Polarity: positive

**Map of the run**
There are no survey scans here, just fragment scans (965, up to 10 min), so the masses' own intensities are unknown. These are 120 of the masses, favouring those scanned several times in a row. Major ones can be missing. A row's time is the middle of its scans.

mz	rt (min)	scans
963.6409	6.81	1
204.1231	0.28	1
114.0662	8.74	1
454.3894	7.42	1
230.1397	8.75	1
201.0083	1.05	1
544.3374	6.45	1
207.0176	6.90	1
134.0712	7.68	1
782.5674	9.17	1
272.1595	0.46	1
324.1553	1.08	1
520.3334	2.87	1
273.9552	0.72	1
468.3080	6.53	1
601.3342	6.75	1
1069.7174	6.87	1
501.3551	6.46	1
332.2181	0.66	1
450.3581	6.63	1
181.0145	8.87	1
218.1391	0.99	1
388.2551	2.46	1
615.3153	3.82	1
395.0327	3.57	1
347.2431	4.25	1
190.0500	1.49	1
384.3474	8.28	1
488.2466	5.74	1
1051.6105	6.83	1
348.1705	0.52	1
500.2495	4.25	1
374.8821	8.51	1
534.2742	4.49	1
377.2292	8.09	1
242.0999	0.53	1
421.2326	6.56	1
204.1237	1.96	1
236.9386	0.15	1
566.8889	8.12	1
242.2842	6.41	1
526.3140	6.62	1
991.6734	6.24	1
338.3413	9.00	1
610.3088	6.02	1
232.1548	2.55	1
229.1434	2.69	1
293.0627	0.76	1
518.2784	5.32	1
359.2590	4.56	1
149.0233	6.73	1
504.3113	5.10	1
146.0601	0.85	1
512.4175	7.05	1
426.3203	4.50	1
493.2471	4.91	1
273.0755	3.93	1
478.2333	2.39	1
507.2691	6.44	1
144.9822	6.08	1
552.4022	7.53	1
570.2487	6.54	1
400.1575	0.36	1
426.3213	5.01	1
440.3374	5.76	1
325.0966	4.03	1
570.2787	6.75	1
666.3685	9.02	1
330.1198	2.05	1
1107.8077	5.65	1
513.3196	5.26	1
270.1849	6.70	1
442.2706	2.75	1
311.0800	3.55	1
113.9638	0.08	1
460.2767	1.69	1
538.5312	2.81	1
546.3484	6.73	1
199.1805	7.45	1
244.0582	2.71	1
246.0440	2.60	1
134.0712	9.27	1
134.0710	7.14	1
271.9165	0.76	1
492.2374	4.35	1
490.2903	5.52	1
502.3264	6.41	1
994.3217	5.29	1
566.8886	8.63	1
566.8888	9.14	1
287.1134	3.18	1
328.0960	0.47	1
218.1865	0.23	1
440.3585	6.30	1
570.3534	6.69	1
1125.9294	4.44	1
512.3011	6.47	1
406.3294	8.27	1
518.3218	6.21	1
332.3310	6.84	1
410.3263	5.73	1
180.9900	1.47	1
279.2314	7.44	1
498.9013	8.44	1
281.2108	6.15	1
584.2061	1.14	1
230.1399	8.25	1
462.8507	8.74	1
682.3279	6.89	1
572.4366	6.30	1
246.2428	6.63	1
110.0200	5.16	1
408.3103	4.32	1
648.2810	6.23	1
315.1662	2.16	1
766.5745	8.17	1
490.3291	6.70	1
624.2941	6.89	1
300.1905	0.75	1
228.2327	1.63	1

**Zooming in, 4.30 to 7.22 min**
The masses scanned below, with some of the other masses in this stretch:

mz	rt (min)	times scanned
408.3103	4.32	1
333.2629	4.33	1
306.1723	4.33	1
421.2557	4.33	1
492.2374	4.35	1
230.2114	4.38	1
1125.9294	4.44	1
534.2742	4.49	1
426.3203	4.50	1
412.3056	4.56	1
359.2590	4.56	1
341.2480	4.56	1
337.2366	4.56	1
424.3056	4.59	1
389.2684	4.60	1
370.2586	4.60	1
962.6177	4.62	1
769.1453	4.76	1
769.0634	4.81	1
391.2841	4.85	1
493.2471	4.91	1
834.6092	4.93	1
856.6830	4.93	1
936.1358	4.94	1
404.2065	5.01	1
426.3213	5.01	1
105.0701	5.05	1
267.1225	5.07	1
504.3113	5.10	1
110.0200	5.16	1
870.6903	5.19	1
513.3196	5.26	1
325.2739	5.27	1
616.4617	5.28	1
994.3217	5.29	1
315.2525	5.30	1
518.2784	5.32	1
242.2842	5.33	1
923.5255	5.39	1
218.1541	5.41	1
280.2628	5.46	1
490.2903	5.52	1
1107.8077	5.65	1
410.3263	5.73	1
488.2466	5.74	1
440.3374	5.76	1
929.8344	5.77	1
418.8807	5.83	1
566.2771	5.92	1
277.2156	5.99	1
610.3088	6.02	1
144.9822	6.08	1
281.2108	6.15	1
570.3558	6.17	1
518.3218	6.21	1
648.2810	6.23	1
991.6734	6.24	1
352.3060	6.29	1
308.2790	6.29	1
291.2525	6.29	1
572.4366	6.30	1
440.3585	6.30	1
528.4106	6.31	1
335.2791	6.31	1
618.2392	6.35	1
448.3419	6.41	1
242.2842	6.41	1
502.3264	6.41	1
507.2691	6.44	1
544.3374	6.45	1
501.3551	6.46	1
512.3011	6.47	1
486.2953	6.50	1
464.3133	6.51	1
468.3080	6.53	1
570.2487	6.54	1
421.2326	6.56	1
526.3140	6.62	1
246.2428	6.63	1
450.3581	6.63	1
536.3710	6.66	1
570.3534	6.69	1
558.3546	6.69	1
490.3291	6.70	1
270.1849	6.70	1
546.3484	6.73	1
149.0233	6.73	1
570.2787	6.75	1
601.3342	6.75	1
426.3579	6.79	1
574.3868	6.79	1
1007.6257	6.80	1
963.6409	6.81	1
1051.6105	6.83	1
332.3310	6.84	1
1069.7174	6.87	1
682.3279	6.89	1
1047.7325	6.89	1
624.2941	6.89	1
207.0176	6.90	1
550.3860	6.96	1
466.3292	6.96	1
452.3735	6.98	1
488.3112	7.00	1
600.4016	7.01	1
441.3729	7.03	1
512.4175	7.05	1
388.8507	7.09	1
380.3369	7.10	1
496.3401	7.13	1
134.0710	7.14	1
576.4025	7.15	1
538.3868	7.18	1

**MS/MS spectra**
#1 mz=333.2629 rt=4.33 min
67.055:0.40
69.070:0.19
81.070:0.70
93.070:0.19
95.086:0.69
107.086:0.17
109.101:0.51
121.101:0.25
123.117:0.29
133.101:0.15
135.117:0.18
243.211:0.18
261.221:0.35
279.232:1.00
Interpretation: C18H37O5+; most likely C18H36O5 as [M+H]+. No structure assigned. Confidence 0.97.
Annotated peaks: 279.232: C18H31O2+ (3 H2O lost); 261.221: C18H29O+; 243.211: C18H27+; 135.117: C10H15+; 133.101: C10H13+; 123.117: C9H15+; 121.101: C9H13+; 109.101: C8H13+; 107.086: C8H11+; 95.086: C7H11+; 93.070: C7H9+; 81.070: C6H9+; 69.070: C5H9+; 67.055: C5H7+
Chance of each structure for C18H36O5 [M+H]+: CCCCCC(O)C(O)CC(O)CCCCCCCCC(=O)O (in silico) (0.05); 9,10,13-trihydroxystearic acid, CCCCCC(O)CCC(O)C(O)CCCCCCCC(=O)O (0.04); 9,12,13-trihydroxyoctadecanoic acid, CCCCCC(O)C(O)CCC(O)CCCCCCCC(=O)O (in silico) (0.03); something else (0.88)

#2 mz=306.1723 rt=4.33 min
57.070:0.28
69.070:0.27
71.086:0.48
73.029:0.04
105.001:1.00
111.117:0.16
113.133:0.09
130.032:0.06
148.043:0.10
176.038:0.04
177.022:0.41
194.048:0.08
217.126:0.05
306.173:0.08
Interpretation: Ion formula C14H28NO4S+; adduct and structure open. Confidence 1.00.
Annotated peaks: 306.173: C14H28NO4S+ precursor; 217.126: C11H21O2S+ (C3H7NO2 lost); 194.048: C6H12NO4S+; 177.022: C6H9O4S+; 176.038: C6H10NO3S+; 148.043: C5H10NO2S+; 130.032: C5H8NOS+; 113.133: C8H17+; 111.117: C8H15+; 105.001: C3H5O2S+; 73.029: C3H5O2+; 71.086: C5H11+; 69.070: C5H9+; 57.070: C4H9+

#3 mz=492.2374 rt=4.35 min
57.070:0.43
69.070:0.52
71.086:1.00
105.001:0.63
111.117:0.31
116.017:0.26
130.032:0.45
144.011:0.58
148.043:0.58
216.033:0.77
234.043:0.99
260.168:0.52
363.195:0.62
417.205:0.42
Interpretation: C21H38N3O8S+; most likely C21H37N3O8S as [M+H]+. No structure assigned. Confidence 0.99. Class: Carboxylic acids and derivatives.
Annotated peaks: 417.205: C19H33N2O6S+ (C2H5NO2 lost); 363.195: C16H31N2O5S+; 260.168: C13H26NO2S+; 234.043: C8H12NO5S+; 216.033: C8H10NO4S+; 148.043: C5H10NO2S+; 144.011: C5H6NO2S+; 130.032: C5H8NOS+; 116.017: C4H6NOS+; 111.117: C8H15+; 105.001: C3H5O2S+; 71.086: C5H11+; 69.070: C5H9+; 57.070: C4H9+
Chance of each structure for C21H37N3O8S [M+H]+: CCCCC(CC)COC(=O)CCSCC(NC(=O)CCC(N)C(=O)O)C(=O)NCC(=O)O (in silico) (0.13); CCCCCCCCOC(=O)CCSCC(NC(=O)CCC(N)C(=O)O)C(=O)NCC(=O)O (in silico) (0.04); something else (0.83)

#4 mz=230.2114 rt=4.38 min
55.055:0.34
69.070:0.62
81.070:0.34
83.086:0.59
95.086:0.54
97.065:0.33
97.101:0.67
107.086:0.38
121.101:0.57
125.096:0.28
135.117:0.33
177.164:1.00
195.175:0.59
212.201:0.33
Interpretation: Ion formula C13H28NO2+; adduct and structure open. Confidence 0.99.
Annotated peaks: 212.201: C13H26NO+ (H2O lost); 195.175: C13H23O+ (H2O + NH3 lost); 177.164: C13H21+ (2 H2O + NH3 lost); 135.117: C10H15+; 125.096: C8H13O+; 121.101: C9H13+; 107.086: C8H11+; 97.101: C7H13+; 97.065: C6H9O+; 95.086: C7H11+; 83.086: C6H11+; 81.070: C6H9+; 69.070: C5H9+; 55.055: C4H7+

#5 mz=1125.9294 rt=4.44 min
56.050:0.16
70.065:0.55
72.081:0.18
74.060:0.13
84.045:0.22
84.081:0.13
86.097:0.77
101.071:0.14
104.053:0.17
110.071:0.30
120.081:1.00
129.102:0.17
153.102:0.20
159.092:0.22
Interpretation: Fragments with one fitting formula: 159.092 C10H11N2+, 153.102 C8H13N2O+, 129.102 C6H13N2O+, 120.081 C8H10N+, 110.071 C5H8N3+, 101.071 C4H9N2O+, 86.097 C5H12N+, 84.081 C5H10N+, 84.045 C4H6NO+, 74.060 C3H8NO+, 72.081 C4H10N+, 70.065 C4H8N+, 56.050 C3H6N+.

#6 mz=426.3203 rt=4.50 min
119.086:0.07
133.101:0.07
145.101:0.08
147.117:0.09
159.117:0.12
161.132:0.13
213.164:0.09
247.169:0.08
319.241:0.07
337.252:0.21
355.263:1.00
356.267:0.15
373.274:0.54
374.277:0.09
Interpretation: Formula C24H40O5, ion [M+NH4]+. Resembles cholic acid (C(CC(=O)O)C(C)C1CCC2C3C(O)CC4CC(O)CCC4(C)C3CC(O)C12C) but not peak for peak; possibly an isomer. (Lipids and lipid-like molecules > Steroids and steroid derivatives).
Annotated peaks: 373.274: C24H37O3+ (2 H2O + NH3 lost); 355.263: C24H35O2+; 337.252: C24H33O+; 213.164: C16H21+; 161.132: C12H17+; 159.117: C12H15+; 147.117: C11H15+; 145.101: C11H13+; 133.101: C10H13+; 119.086: C9H11+

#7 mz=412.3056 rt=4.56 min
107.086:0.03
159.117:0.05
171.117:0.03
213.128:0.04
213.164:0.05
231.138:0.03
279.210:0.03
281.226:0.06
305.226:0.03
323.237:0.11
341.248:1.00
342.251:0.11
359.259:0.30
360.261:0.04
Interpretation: Tentatively Norcholic acid, CC(CC(=O)O)C1CCC2C3C(O)CC4CC(O)CCC4(C)C3CC(O)C12C (C23H38O5, [M+NH4]+). Confidence 0.53. Class: Steroids and steroid derivatives.
Annotated peaks: 359.259: C23H35O3+ (2 H2O + NH3 lost); 341.248: C23H33O2+; 323.237: C23H31O+; 281.226: C21H29+; 213.164: C16H21+; 159.117: C12H15+
Chance of each structure for C23H38O5 [M+NH4]+: Norcholic acid, CC(CC(=O)O)C1CCC2C3C(O)CC4CC(O)CCC4(C)C3CC(O)C12C (0.53); CC(CCC(=O)O)C1CCC2C1C(O)CC1C2C(O)CC2CC(O)CCC21C (0.08); CC(CCC(=O)O)C1CCC2C3C(O)CC4CC(O)CCC4C3CC(O)C12C (0.05); Noravicholic acid, CC(CC(=O)O)C1C(O)CC2C3C(O)CC4CC(O)CCC4(C)C3CCC21C (0.04); CC(CCC(=O)O)C1C(O)CC2C1CCC1C2C(O)CC2CC(O)CCC21C (0.04); something else (0.26)

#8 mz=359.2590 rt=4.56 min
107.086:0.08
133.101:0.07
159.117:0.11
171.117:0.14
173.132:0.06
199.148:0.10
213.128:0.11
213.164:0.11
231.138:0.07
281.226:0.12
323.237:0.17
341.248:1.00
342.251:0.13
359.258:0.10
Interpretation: Comes out with scan 7, and the two masses fit one molecule, C23H38O5, as [M+NH4]+ there and [M+H-2H2O]+ here. So this ion is probably C23H35O3+.
Annotated peaks: 359.258: C23H35O3+ precursor; 341.248: C23H33O2+ (H2O lost); 323.237: C23H31O+ (2 H2O lost); 281.226: C21H29+ (C2H6O3 lost); 231.138: C15H19O2+; 213.164: C16H21+; 213.128: C15H17O+; 199.148: C15H19+; 173.132: C13H17+; 171.117: C13H15+; 159.117: C12H15+; 133.101: C10H13+; 107.086: C8H11+

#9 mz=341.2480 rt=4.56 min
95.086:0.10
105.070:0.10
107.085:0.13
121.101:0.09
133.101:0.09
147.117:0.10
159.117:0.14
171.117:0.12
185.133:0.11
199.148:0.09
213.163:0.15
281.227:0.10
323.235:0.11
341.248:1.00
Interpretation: Ion formula C23H33O2+; adduct and structure open. Confidence 1.00. Class: Steroids and steroid derivatives.
Annotated peaks: 341.248: C23H33O2+ precursor; 281.227: C21H29+ (C2H4O2 lost); 213.163: C16H21+; 199.148: C15H19+; 185.133: C14H17+; 171.117: C13H15+; 159.117: C12H15+; 147.117: C11H15+; 133.101: C10H13+; 121.101: C9H13+; 107.085: C8H11+; 105.070: C8H9+; 95.086: C7H11+

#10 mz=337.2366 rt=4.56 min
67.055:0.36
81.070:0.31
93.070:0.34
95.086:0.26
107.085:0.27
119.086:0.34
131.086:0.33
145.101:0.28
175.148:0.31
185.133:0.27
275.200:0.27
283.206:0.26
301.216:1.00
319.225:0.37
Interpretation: Ion formula C20H33O4+; adduct and structure open. Confidence 1.00.
Annotated peaks: 301.216: C20H29O2+ (2 H2O lost); 283.206: C20H27O+ (3 H2O lost); 275.200: C18H27O2+ (C2H6O2 lost); 185.133: C14H17+; 175.148: C13H19+; 145.101: C11H13+; 131.086: C10H11+; 119.086: C9H11+; 107.085: C8H11+; 95.086: C7H11+; 93.070: C7H9+; 81.070: C6H9+; 67.055: C5H7+
Chance of each structure for C20H32O4 [M+H]+: PGB1, CCCCCC(O)C=CC1=C(CCCCCCC(=O)O)C(=O)CC1 (0.24); something else (0.76)

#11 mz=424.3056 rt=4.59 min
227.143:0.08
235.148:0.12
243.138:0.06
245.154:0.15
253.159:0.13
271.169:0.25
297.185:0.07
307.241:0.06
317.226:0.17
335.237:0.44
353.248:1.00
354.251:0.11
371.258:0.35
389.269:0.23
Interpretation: Tentatively 7-Ketodeoxycholic acid, CC(CCC(=O)O)C1CCC2C3C(=O)CC4CC(O)CCC4(C)C3CC(O)C12C (C24H38O5, [M+NH4]+). Confidence 0.67. Class: Steroids and steroid derivatives.
Annotated peaks: 389.269: C24H37O4+ (H2O + NH3 lost); 371.258: C24H35O3+ (2 H2O + NH3 lost); 353.248: C24H33O2+; 335.237: C24H31O+; 307.241: C23H31+; 227.143: C16H19O+
Chance of each structure for C24H38O5 [M+NH4]+: 7-Ketodeoxycholic acid, CC(CCC(=O)O)C1CCC2C3C(=O)CC4CC(O)CCC4(C)C3CC(O)C12C (0.67); something else (0.33)

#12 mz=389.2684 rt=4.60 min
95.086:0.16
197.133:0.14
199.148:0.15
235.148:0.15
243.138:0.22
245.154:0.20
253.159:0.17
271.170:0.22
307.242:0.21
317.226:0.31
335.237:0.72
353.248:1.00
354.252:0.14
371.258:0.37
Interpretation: Elutes with scan 11, and together they fit one molecule, C24H38O5, as [M+NH4]+ there and [M+H-H2O]+ here. The ion is then C24H37O4+.
Annotated peaks: 371.258: C24H35O3+ (H2O lost); 353.248: C24H33O2+ (2 H2O lost); 335.237: C24H31O+ (3 H2O lost); 317.226: C24H29+; 307.242: C23H31+; 271.170: C18H23O2+; 245.154: C16H21O2+; 243.138: C16H19O2+; 199.148: C15H19+; 197.133: C15H17+; 95.086: C7H11+

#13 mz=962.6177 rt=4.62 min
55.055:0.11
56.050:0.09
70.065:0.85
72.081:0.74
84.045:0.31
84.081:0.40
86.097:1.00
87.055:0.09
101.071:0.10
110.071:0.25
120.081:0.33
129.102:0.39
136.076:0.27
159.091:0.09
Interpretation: Fragments with one fitting formula: 159.091 C10H11N2+, 136.076 C8H10NO+, 129.102 C6H13N2O+, 120.081 C8H10N+, 110.071 C5H8N3+, 101.071 C4H9N2O+, 87.055 C3H7N2O+, 86.097 C5H12N+, 84.081 C5H10N+, 84.045 C4H6NO+, 72.081 C4H10N+, 70.065 C4H8N+, 56.050 C3H6N+, 55.055 C4H7+.

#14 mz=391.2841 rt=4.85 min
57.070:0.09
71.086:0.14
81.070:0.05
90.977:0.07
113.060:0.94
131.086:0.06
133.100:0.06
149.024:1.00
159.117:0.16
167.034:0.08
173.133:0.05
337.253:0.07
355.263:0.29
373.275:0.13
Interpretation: Ion formula C24H39O4+; adduct and structure open. Confidence 0.99.
Annotated peaks: 373.275: C24H37O3+ (H2O lost); 355.263: C24H35O2+ (2 H2O lost); 337.253: C24H33O+ (3 H2O lost); 173.133: C13H17+; 167.034: C8H7O4+; 159.117: C12H15+; 149.024: C8H5O3+; 133.100: C10H13+; 131.086: C10H11+; 113.060: C6H9O2+; 81.070: C6H9+; 71.086: C5H11+; 57.070: C4H9+

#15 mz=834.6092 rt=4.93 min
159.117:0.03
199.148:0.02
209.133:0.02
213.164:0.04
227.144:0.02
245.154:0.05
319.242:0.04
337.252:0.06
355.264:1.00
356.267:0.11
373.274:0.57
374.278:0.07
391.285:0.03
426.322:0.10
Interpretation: Ion formula C48H84NO10+; adduct and structure open. Confidence 0.95.
Annotated peaks: 426.322: C24H44NO5+; 373.274: C24H37O3+; 355.264: C24H35O2+; 337.252: C24H33O+; 319.242: C24H31+; 245.154: C16H21O2+

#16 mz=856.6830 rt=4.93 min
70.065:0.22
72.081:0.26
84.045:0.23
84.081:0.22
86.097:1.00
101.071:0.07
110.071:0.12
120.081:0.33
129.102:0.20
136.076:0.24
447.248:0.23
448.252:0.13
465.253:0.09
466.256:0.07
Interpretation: Fragments with one fitting formula: 136.076 C8H10NO+, 129.102 C6H13N2O+, 120.081 C8H10N+, 110.071 C5H8N3+, 101.071 C4H9N2O+, 86.097 C5H12N+, 84.081 C5H10N+, 84.045 C4H6NO+, 72.081 C4H10N+, 70.065 C4H8N+.

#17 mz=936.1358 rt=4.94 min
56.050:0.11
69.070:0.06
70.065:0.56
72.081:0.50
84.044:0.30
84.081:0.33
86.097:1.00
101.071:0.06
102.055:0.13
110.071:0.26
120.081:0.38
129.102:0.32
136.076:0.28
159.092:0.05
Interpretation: Fragments with one fitting formula: 159.092 C10H11N2+, 136.076 C8H10NO+, 129.102 C6H13N2O+, 120.081 C8H10N+, 110.071 C5H8N3+, 102.055 C4H8NO2+, 101.071 C4H9N2O+, 86.097 C5H12N+, 84.081 C5H10N+, 84.044 C4H6NO+, 72.081 C4H10N+, 70.065 C4H8N+, 69.070 C5H9+, 56.050 C3H6N+.

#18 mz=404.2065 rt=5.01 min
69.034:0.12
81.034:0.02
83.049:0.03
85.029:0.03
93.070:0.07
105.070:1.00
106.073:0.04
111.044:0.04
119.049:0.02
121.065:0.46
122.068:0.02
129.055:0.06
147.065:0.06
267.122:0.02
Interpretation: C22H30NO6+; most likely C22H26O6 as [M+NH4]+. No structure assigned. Confidence 0.98.
Annotated peaks: 147.065: C6H11O4+; 129.055: C6H9O3+; 121.065: C8H9O+; 111.044: C6H7O2+; 105.070: C8H9+; 93.070: C7H9+; 69.034: C4H5O+
Chance of each structure for C22H26O6 [M+NH4]+: Cc1ccc(C2OC3COC(c4ccc(C)cc4)OC3C(C(O)CO)O2)cc1 (0.47); Cc1ccc(C2OCC(C(O)C(O)C3COC(c4ccc(C)cc4)O3)O2)cc1 (0.09); Cc1ccccc1C1OC2COC(c3ccccc3C)OC2C(C(O)CO)O1 (0.04); Cc1ccc(C2OCC(C3OC(c4ccc(C)cc4)OC3C(O)CO)O2)cc1 (0.03); something else (0.37)

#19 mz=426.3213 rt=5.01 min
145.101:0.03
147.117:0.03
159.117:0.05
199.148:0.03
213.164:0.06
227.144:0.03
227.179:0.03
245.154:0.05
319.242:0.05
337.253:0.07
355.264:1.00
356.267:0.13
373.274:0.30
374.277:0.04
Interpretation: Neutral formula C24H40O5 ([M+NH4]+); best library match cholic acid, SMILES CC(CCC(=O)O)C1CCC2C3C(O)CC4CC(O)CCC4(C)C3CC(O)C12C. (Lipids and lipid-like molecules / Steroids and steroid derivatives).
Annotated peaks: 373.274: C24H37O3+ (2 H2O + NH3 lost); 355.264: C24H35O2+; 337.253: C24H33O+; 227.179: C17H23+; 227.144: C16H19O+; 213.164: C16H21+; 199.148: C15H19+; 159.117: C12H15+; 147.117: C11H15+; 145.101: C11H13+

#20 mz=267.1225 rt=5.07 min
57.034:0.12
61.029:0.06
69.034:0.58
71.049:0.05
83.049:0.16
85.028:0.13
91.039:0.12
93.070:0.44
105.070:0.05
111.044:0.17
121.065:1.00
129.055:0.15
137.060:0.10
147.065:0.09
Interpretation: Ion formula C14H19O5+; adduct and structure open. Confidence 1.00.
Annotated peaks: 147.065: C6H11O4+; 137.060: C8H9O2+; 129.055: C6H9O3+; 121.065: C8H9O+; 111.044: C6H7O2+; 105.070: C8H9+; 93.070: C7H9+; 91.039: C3H7O3+; 85.028: C4H5O2+; 83.049: C5H7O+; 71.049: C4H7O+; 69.034: C4H5O+; 61.029: C2H5O2+; 57.034: C3H5O+
Chance of each structure for C14H20O6 [M+H-H2O]+: Cc1ccc(C2OC(CO)C(O)C(C(O)CO)O2)cc1 (0.06); Cc1ccc(C2OCC(O)C(C(O)C(O)CO)O2)cc1 (0.06); something else (0.88)

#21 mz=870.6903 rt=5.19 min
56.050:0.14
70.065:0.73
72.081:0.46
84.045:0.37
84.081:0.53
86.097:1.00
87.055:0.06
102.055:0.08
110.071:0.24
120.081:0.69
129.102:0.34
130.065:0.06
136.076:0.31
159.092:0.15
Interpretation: Fragments with one fitting formula: 159.092 C10H11N2+, 136.076 C8H10NO+, 130.065 C9H8N+, 129.102 C6H13N2O+, 120.081 C8H10N+, 110.071 C5H8N3+, 102.055 C4H8NO2+, 87.055 C3H7N2O+, 86.097 C5H12N+, 84.081 C5H10N+, 84.045 C4H6NO+, 72.081 C4H10N+, 70.065 C4H8N+, 56.050 C3H6N+.

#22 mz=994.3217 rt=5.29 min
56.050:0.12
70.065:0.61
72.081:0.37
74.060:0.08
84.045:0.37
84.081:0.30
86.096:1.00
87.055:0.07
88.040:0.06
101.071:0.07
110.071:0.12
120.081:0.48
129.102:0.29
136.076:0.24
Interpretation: Fragments with one fitting formula: 136.076 C8H10NO+, 129.102 C6H13N2O+, 120.081 C8H10N+, 110.071 C5H8N3+, 101.071 C4H9N2O+, 88.040 C3H6NO2+, 87.055 C3H7N2O+, 86.096 C5H12N+, 84.081 C5H10N+, 84.045 C4H6NO+, 74.060 C3H8NO+, 72.081 C4H10N+, 70.065 C4H8N+, 56.050 C3H6N+.

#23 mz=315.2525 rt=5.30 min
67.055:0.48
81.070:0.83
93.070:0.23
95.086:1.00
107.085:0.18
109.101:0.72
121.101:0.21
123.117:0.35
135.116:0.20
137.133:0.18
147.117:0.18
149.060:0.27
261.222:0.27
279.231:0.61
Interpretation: C18H35O4+; most likely C18H34O4 as [M+H]+. No structure assigned. Confidence 0.80.
Annotated peaks: 279.231: C18H31O2+ (2 H2O lost); 261.222: C18H29O+ (3 H2O lost); 147.117: C11H15+; 137.133: C10H17+; 135.116: C10H15+; 123.117: C9H15+; 121.101: C9H13+; 109.101: C8H13+; 107.085: C8H11+; 95.086: C7H11+; 93.070: C7H9+; 81.070: C6H9+; 67.055: C5H7+
Chance of each structure for C18H34O4 [M+H]+: 18-hydroxy-(9,10)-epoxy-octadecanoate, O=C(O)CCCCCCCC1OC1CCCCCCCCO (0.10); something else (0.90)

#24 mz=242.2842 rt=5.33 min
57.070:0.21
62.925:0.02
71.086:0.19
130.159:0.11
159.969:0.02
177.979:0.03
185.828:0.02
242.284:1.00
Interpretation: Ion formula C16H36N+; adduct and structure open. Confidence 1.00. Class: Organonitrogen compounds.
Annotated peaks: 242.284: C16H36N+ precursor; 130.159: C8H20N+; 71.086: C5H11+; 57.070: C4H9+

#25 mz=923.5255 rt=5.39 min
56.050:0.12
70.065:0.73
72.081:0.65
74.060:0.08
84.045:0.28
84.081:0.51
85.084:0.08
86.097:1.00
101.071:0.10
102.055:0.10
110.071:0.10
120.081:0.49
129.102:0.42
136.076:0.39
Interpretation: Fragments with one fitting formula: 136.076 C8H10NO+, 120.081 C8H10N+, 110.071 C5H8N3+, 102.055 C4H8NO2+, 101.071 C4H9N2O+, 86.097 C5H12N+, 84.081 C5H10N+, 84.045 C4H6NO+, 74.060 C3H8NO+, 72.081 C4H10N+, 70.065 C4H8N+, 56.050 C3H6N+.

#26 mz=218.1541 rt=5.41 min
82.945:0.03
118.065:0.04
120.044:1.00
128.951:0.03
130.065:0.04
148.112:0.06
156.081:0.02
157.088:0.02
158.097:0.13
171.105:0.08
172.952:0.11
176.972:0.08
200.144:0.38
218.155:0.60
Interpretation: Ion formula C14H20NO+; adduct and structure open. Confidence 0.93.
Annotated peaks: 218.155: C14H20NO+ precursor; 200.144: C14H18N+ (H2O lost); 158.097: C11H12N+ (C3H8O lost); 148.112: C10H14N+ (C4H6O lost); 120.044: C7H6NO+ (C7H14 lost)

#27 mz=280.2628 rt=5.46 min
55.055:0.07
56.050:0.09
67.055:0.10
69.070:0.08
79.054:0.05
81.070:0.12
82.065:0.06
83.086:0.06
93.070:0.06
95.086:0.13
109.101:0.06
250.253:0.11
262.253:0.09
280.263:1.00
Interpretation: Ion formula C18H34NO+; adduct and structure open. Confidence 0.99.
Annotated peaks: 280.263: C18H34NO+ precursor; 262.253: C18H32N+ (H2O lost); 250.253: C17H32N+ (CH2O lost); 109.101: C8H13+; 95.086: C7H11+; 93.070: C7H9+; 83.086: C6H11+; 82.065: C5H8N+; 81.070: C6H9+; 79.054: C6H7+; 69.070: C5H9+; 67.055: C5H7+; 56.050: C3H6N+; 55.055: C4H7+

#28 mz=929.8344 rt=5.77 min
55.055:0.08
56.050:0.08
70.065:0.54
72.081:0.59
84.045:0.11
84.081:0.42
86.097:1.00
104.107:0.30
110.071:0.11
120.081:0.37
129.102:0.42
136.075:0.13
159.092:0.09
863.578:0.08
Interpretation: Fragments with one fitting formula: 159.092 C10H11N2+, 129.102 C6H13N2O+, 120.081 C8H10N+, 110.071 C5H8N3+, 104.107 C5H14NO+, 86.097 C5H12N+, 84.081 C5H10N+, 84.045 C4H6NO+, 72.081 C4H10N+, 70.065 C4H8N+, 56.050 C3H6N+, 55.055 C4H7+.

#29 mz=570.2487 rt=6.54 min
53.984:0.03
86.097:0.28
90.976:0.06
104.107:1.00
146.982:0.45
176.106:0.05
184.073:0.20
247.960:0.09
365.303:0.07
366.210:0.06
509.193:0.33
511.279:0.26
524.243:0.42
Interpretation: Losses from the precursor: CH2O2 to 524.243. Fragments with one fitting formula: 104.107 C5H14NO+, 86.097 C5H12N+.

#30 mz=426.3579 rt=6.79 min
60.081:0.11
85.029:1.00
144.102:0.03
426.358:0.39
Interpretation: Ion formula C25H48NO4+; adduct and structure open. Confidence 1.00. Class: Fatty Acyls.
Annotated peaks: 426.358: C25H48NO4+ precursor; 85.029: C4H5O2+; 60.081: C3H10N+

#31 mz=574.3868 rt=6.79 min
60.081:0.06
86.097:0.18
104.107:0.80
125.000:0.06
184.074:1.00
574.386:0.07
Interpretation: [M+H]+ of LPC 22:3, C30H56NO7P (rule-based lipid annotation). Double-bond position and branching are not determined.
Annotated peaks: 574.386: C30H57NO7P+ precursor; 184.074: C5H15NO4P+; 125.000: C2H6O4P+; 104.107: C5H14NO+; 86.097: C5H12N+; 60.081: C3H10N+

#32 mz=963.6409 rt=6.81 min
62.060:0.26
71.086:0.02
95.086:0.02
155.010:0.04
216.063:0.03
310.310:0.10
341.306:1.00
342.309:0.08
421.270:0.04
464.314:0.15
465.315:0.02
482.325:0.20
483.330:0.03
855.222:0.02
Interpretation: Ion formula C46H97N2O14P2+; adduct and structure open. Confidence 0.96.
Annotated peaks: 482.325: C23H49NO7P+; 464.314: C23H47NO6P+; 341.306: C21H41O3+; 310.310: C20H40NO+; 62.060: C2H8NO+

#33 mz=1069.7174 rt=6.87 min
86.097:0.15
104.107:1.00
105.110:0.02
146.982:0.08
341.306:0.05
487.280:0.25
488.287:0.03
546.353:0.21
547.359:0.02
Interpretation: Ion formula C52H108N2NaO14P2+; adduct and structure open. Confidence 0.99. Class: Glycerophospholipids.
Annotated peaks: 146.982: C2H5NaO4P+; 104.107: C5H14NO+; 86.097: C5H12N+

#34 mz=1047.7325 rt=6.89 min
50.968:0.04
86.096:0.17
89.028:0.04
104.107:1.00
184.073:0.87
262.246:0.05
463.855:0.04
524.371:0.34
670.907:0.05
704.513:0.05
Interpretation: Ion formula C52H109N2O14P2+; adduct and structure open. Confidence 0.99.
Annotated peaks: 184.073: C5H15NO4P+; 104.107: C5H14NO+; 86.096: C5H12N+

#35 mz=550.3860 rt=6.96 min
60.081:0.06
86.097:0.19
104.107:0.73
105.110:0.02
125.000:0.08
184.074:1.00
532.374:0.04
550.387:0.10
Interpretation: [M+H]+ of LPC 20:1, C28H56NO7P (rule-based lipid annotation).
Annotated peaks: 550.387: C28H57NO7P+ precursor; 184.074: C5H15NO4P+; 125.000: C2H6O4P+; 104.107: C5H14NO+; 86.097: C5H12N+; 60.081: C3H10N+

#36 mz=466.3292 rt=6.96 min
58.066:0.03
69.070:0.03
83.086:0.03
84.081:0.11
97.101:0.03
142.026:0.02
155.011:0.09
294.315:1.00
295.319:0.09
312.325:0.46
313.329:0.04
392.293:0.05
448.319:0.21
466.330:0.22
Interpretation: C23H49NO6P+; most likely C23H48NO6P as [M+H]+. No structure assigned. Confidence 0.97. Class: Glycerophospholipids.
Annotated peaks: 466.330: C23H49NO6P+ precursor; 448.319: C23H47NO5P+ (H2O lost); 392.293: C20H43NO4P+ (C3H6O2 lost); 312.325: C20H42NO+; 294.315: C20H40N+; 155.011: C3H8O5P+; 84.081: C5H10N+

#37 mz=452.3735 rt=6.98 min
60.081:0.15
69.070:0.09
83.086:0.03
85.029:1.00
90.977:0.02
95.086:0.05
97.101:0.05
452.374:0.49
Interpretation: Ion formula C27H50NO4+; adduct and structure open. Confidence 1.00.
Annotated peaks: 452.374: C27H50NO4+ precursor; 97.101: C7H13+; 95.086: C7H11+; 85.029: C4H5O2+; 69.070: C5H9+; 60.081: C3H10N+

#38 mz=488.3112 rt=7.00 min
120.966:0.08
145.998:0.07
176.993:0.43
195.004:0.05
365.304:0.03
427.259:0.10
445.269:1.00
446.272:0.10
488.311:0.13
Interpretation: Elutes with scan 36, and the two masses fit one molecule, C23H48NO6P, as [M+H]+ there and [M+Na]+ here. Probably LPE O-18:1, C23H48NO6P, as [M+Na]+. Confidence 0.72.
Annotated peaks: 488.311: C23H48NNaO6P+ precursor; 445.269: C21H43NaO6P+ (C2H5N lost); 427.259: C21H41NaO5P+ (C2H7NO lost); 195.004: C3H9NaO6P+; 176.993: C3H7NaO5P+; 145.998: C2H6NNaO3P+

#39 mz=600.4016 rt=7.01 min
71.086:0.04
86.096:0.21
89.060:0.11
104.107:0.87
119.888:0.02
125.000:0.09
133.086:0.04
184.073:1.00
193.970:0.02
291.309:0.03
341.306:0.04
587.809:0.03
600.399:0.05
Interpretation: [M+H]+ of LPC 24:4, C32H58NO7P (rule-based lipid annotation).
Annotated peaks: 600.399: C32H59NO7P+ precursor; 184.073: C5H15NO4P+; 125.000: C2H6O4P+; 104.107: C5H14NO+; 86.096: C5H12N+

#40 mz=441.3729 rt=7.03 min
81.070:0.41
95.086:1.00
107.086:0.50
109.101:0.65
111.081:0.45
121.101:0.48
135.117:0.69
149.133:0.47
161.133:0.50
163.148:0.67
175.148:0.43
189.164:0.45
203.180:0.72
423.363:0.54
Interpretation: Ion formula C30H49O2+; adduct and structure open. Confidence 1.00. Class: Prenol lipids.
Annotated peaks: 423.363: C30H47O+ (H2O lost); 203.180: C15H23+; 189.164: C14H21+; 175.148: C13H19+; 163.148: C12H19+; 161.133: C12H17+; 149.133: C11H17+; 135.117: C10H15+; 121.101: C9H13+; 111.081: C7H11O+; 109.101: C8H13+; 107.086: C8H11+; 95.086: C7H11+; 81.070: C6H9+

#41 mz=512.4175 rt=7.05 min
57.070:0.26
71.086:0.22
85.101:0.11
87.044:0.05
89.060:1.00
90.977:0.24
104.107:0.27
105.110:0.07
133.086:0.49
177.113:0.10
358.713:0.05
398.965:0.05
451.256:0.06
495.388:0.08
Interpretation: Ion formula C26H58NO8+; adduct and structure open. Confidence 1.00.
Annotated peaks: 495.388: C26H55O8+ (NH3 lost); 177.113: C8H17O4+; 133.086: C6H13O3+; 89.060: C4H9O2+; 87.044: C4H7O2+; 85.101: C6H13+; 71.086: C5H11+; 57.070: C4H9+

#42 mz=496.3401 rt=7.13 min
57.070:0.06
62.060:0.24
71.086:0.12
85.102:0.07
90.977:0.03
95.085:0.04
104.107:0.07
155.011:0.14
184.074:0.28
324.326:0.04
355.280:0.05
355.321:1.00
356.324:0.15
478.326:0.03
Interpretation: Ion formula C24H51NO7P+; adduct and structure open. Confidence 1.00. Class: Glycerophospholipids.
Annotated peaks: 355.321: C22H43O3+; 184.074: C5H15NO4P+; 155.011: C3H8O5P+; 104.107: C5H14NO+; 95.085: C7H11+; 85.102: C6H13+; 71.086: C5H11+; 62.060: C2H8NO+; 57.070: C4H9+

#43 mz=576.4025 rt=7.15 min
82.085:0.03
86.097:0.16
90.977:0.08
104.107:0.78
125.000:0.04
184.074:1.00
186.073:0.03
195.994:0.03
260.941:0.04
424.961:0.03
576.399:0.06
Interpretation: [M+H]+ of LPC 22:2, C30H58NO7P (rule-based lipid annotation). Double-bond position and branching are not determined.
Annotated peaks: 576.399: C30H59NO7P+ precursor; 184.074: C5H15NO4P+; 104.107: C5H14NO+; 86.097: C5H12N+

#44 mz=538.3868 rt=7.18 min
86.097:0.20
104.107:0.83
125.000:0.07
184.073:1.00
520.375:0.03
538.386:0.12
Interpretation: Fragments are those of a lysophosphatidylcholine. Mass fits LPC 19:0, C27H56NO7P, as [M+H]+.
Annotated peaks: 538.386: C27H57NO7P+ precursor; 184.073: C5H15NO4P+; 125.000: C2H6O4P+; 104.107: C5H14NO+; 86.097: C5H12N+

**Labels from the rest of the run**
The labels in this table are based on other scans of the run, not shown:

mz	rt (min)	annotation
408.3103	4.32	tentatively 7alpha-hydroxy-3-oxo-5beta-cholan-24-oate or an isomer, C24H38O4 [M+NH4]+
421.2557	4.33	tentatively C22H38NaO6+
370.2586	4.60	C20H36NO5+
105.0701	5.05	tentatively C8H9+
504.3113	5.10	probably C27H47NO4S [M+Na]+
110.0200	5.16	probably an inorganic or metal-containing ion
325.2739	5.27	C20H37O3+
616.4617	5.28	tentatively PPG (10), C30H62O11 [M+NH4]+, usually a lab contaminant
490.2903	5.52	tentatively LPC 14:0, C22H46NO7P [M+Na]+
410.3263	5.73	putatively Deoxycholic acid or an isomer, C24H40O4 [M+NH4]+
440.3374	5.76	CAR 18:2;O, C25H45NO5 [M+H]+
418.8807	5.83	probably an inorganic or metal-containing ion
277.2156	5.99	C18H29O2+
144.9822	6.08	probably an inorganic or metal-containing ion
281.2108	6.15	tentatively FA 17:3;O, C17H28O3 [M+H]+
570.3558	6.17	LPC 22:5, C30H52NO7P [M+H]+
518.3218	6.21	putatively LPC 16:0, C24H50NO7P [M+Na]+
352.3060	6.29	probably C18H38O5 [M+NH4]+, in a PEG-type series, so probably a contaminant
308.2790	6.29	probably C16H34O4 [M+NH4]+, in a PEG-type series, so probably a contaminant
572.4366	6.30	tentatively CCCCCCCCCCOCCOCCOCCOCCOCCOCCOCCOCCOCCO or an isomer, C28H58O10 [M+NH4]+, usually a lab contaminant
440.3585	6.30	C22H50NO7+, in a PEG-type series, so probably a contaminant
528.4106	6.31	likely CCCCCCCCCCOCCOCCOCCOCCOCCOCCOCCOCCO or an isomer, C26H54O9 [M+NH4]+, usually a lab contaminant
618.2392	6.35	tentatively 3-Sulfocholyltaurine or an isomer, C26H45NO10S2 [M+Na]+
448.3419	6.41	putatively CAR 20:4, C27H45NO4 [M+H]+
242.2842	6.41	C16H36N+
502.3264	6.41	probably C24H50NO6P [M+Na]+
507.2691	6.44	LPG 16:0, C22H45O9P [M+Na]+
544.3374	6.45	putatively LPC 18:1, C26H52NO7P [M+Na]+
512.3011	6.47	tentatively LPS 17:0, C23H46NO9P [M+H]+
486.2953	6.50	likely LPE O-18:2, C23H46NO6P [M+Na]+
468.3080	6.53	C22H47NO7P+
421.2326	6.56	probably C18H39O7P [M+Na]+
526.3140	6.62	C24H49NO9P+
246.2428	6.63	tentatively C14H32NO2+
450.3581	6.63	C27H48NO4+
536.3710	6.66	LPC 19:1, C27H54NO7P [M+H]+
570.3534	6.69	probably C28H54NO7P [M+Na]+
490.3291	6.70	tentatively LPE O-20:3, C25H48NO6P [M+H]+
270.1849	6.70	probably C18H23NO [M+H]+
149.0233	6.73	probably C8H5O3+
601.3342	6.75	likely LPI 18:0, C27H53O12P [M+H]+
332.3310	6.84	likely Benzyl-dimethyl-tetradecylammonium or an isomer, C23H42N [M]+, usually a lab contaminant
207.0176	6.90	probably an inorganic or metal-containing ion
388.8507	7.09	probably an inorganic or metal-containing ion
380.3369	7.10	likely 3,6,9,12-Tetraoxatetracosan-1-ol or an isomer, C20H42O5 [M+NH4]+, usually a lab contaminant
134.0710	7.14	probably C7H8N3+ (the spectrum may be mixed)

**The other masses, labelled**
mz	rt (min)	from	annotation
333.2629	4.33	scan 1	probably C18H36O5 [M+H]+
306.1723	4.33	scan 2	C14H28NO4S+
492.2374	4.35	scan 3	probably C21H37N3O8S [M+H]+
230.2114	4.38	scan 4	C13H28NO2+
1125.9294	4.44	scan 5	unlabelled
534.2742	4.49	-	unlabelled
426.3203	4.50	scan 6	tentatively cholic acid or an isomer, C24H40O5 [M+NH4]+
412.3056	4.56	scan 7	tentatively Norcholic acid, C23H38O5 [M+NH4]+
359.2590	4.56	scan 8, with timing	probably [M+H-2H2O]+ of the molecule that gives 412.3056 (tentatively Norcholic acid)
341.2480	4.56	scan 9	C23H33O2+
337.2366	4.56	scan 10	C20H33O4+
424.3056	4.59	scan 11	tentatively 7-Ketodeoxycholic acid, C24H38O5 [M+NH4]+
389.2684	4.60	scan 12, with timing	probably [M+H-H2O]+ of the molecule that gives 424.3056 (tentatively 7-Ketodeoxycholic acid)
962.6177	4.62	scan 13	unlabelled
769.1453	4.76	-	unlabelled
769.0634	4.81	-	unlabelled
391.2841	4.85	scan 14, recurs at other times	C24H39O4+ (perhaps background, or a peak's tail)
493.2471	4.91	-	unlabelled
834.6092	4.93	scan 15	C48H84NO10+
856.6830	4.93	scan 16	unlabelled
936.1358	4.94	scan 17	unlabelled
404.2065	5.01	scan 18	probably C22H26O6 [M+NH4]+
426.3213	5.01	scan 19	putatively cholic acid, C24H40O5 [M+NH4]+
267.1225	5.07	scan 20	C14H19O5+
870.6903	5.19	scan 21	unlabelled
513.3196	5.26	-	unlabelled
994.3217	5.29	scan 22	unlabelled
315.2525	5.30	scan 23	probably C18H34O4 [M+H]+
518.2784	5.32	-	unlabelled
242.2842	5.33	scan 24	C16H36N+
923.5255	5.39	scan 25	unlabelled
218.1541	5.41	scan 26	C14H20NO+
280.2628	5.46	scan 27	C18H34NO+
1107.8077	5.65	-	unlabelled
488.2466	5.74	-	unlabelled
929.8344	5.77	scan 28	unlabelled
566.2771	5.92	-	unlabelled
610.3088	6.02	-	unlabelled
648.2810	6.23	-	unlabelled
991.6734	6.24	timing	probably [2M+H]+ of the molecule that gives 518.3218 (putatively LPC 16:0)
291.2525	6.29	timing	probably [M+H]+ of the molecule that gives 308.2790 (C16H34O4), in a PEG-type series, so probably a contaminant
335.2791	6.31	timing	probably [M+H]+ of the molecule that gives 352.3060 (C18H38O5), in a PEG-type series, so probably a contaminant
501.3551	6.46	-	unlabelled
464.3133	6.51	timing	probably [M+H]+ of the molecule that gives 486.2953 (likely LPE O-18:2)
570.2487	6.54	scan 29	unlabelled
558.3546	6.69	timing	probably [M+Na]+ of the molecule that gives 536.3710 (LPC 19:1)
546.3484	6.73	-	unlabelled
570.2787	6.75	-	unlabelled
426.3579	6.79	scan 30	C25H48NO4+
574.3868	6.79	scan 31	LPC 22:3, C30H56NO7P [M+H]+
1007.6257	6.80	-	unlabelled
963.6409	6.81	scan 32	C46H97N2O14P2+
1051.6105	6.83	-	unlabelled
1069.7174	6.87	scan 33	C52H108N2NaO14P2+
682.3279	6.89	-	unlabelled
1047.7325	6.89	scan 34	C52H109N2O14P2+
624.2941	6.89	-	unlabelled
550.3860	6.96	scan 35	LPC 20:1, C28H56NO7P [M+H]+
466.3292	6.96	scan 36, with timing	probably [M+H]+ of the molecule that gives 488.3112 (likely LPE O-18:1)
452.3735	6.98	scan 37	C27H50NO4+
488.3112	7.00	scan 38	likely LPE O-18:1, C23H48NO6P [M+Na]+
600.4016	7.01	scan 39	LPC 24:4, C32H58NO7P [M+H]+
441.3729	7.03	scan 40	C30H49O2+
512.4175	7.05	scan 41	C26H58NO8+
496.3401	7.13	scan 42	C24H51NO7P+
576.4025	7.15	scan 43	LPC 22:2, C30H58NO7P [M+H]+
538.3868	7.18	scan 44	LPC 19:0, C27H56NO7P [M+H]+

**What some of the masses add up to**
- At 4.56 min, 2 masses probably come from one molecule, tentatively Norcholic acid (C23H38O5): 412.3056 [M+NH4]+ and 359.2590 [M+H-2H2O]+.
- At 4.59 min, 2 masses probably come from one molecule, tentatively 7-Ketodeoxycholic acid (C24H38O5): 424.3056 [M+NH4]+ and 389.2684 [M+H-H2O]+.
- At 6.21 min, 2 masses probably come from one molecule, putatively LPC 16:0 (C24H50NO7P): 518.3218 [M+Na]+ and 991.6734 [2M+H]+.
- At 6.29 min, 2 masses probably come from one molecule, C18H38O5, in a PEG-type series, so probably a contaminant: 352.3060 [M+NH4]+ and 335.2791 [M+H]+.
- At 6.29 min, 2 masses probably come from one molecule, C16H34O4, in a PEG-type series, so probably a contaminant: 308.2790 [M+NH4]+ and 291.2525 [M+H]+.
- At 6.50 min, 2 masses probably come from one molecule, likely LPE O-18:2 (C23H46NO6P): 486.2953 [M+Na]+ and 464.3133 [M+H]+.
- At 6.66 min, 2 masses probably come from one molecule, LPC 19:1 (C27H54NO7P): 536.3710 [M+H]+ and 558.3546 [M+Na]+.
- At 7.00 min, 2 masses probably come from one molecule, likely LPE O-18:1 (C23H48NO6P): 488.3112 [M+Na]+ and 466.3292 [M+H]+.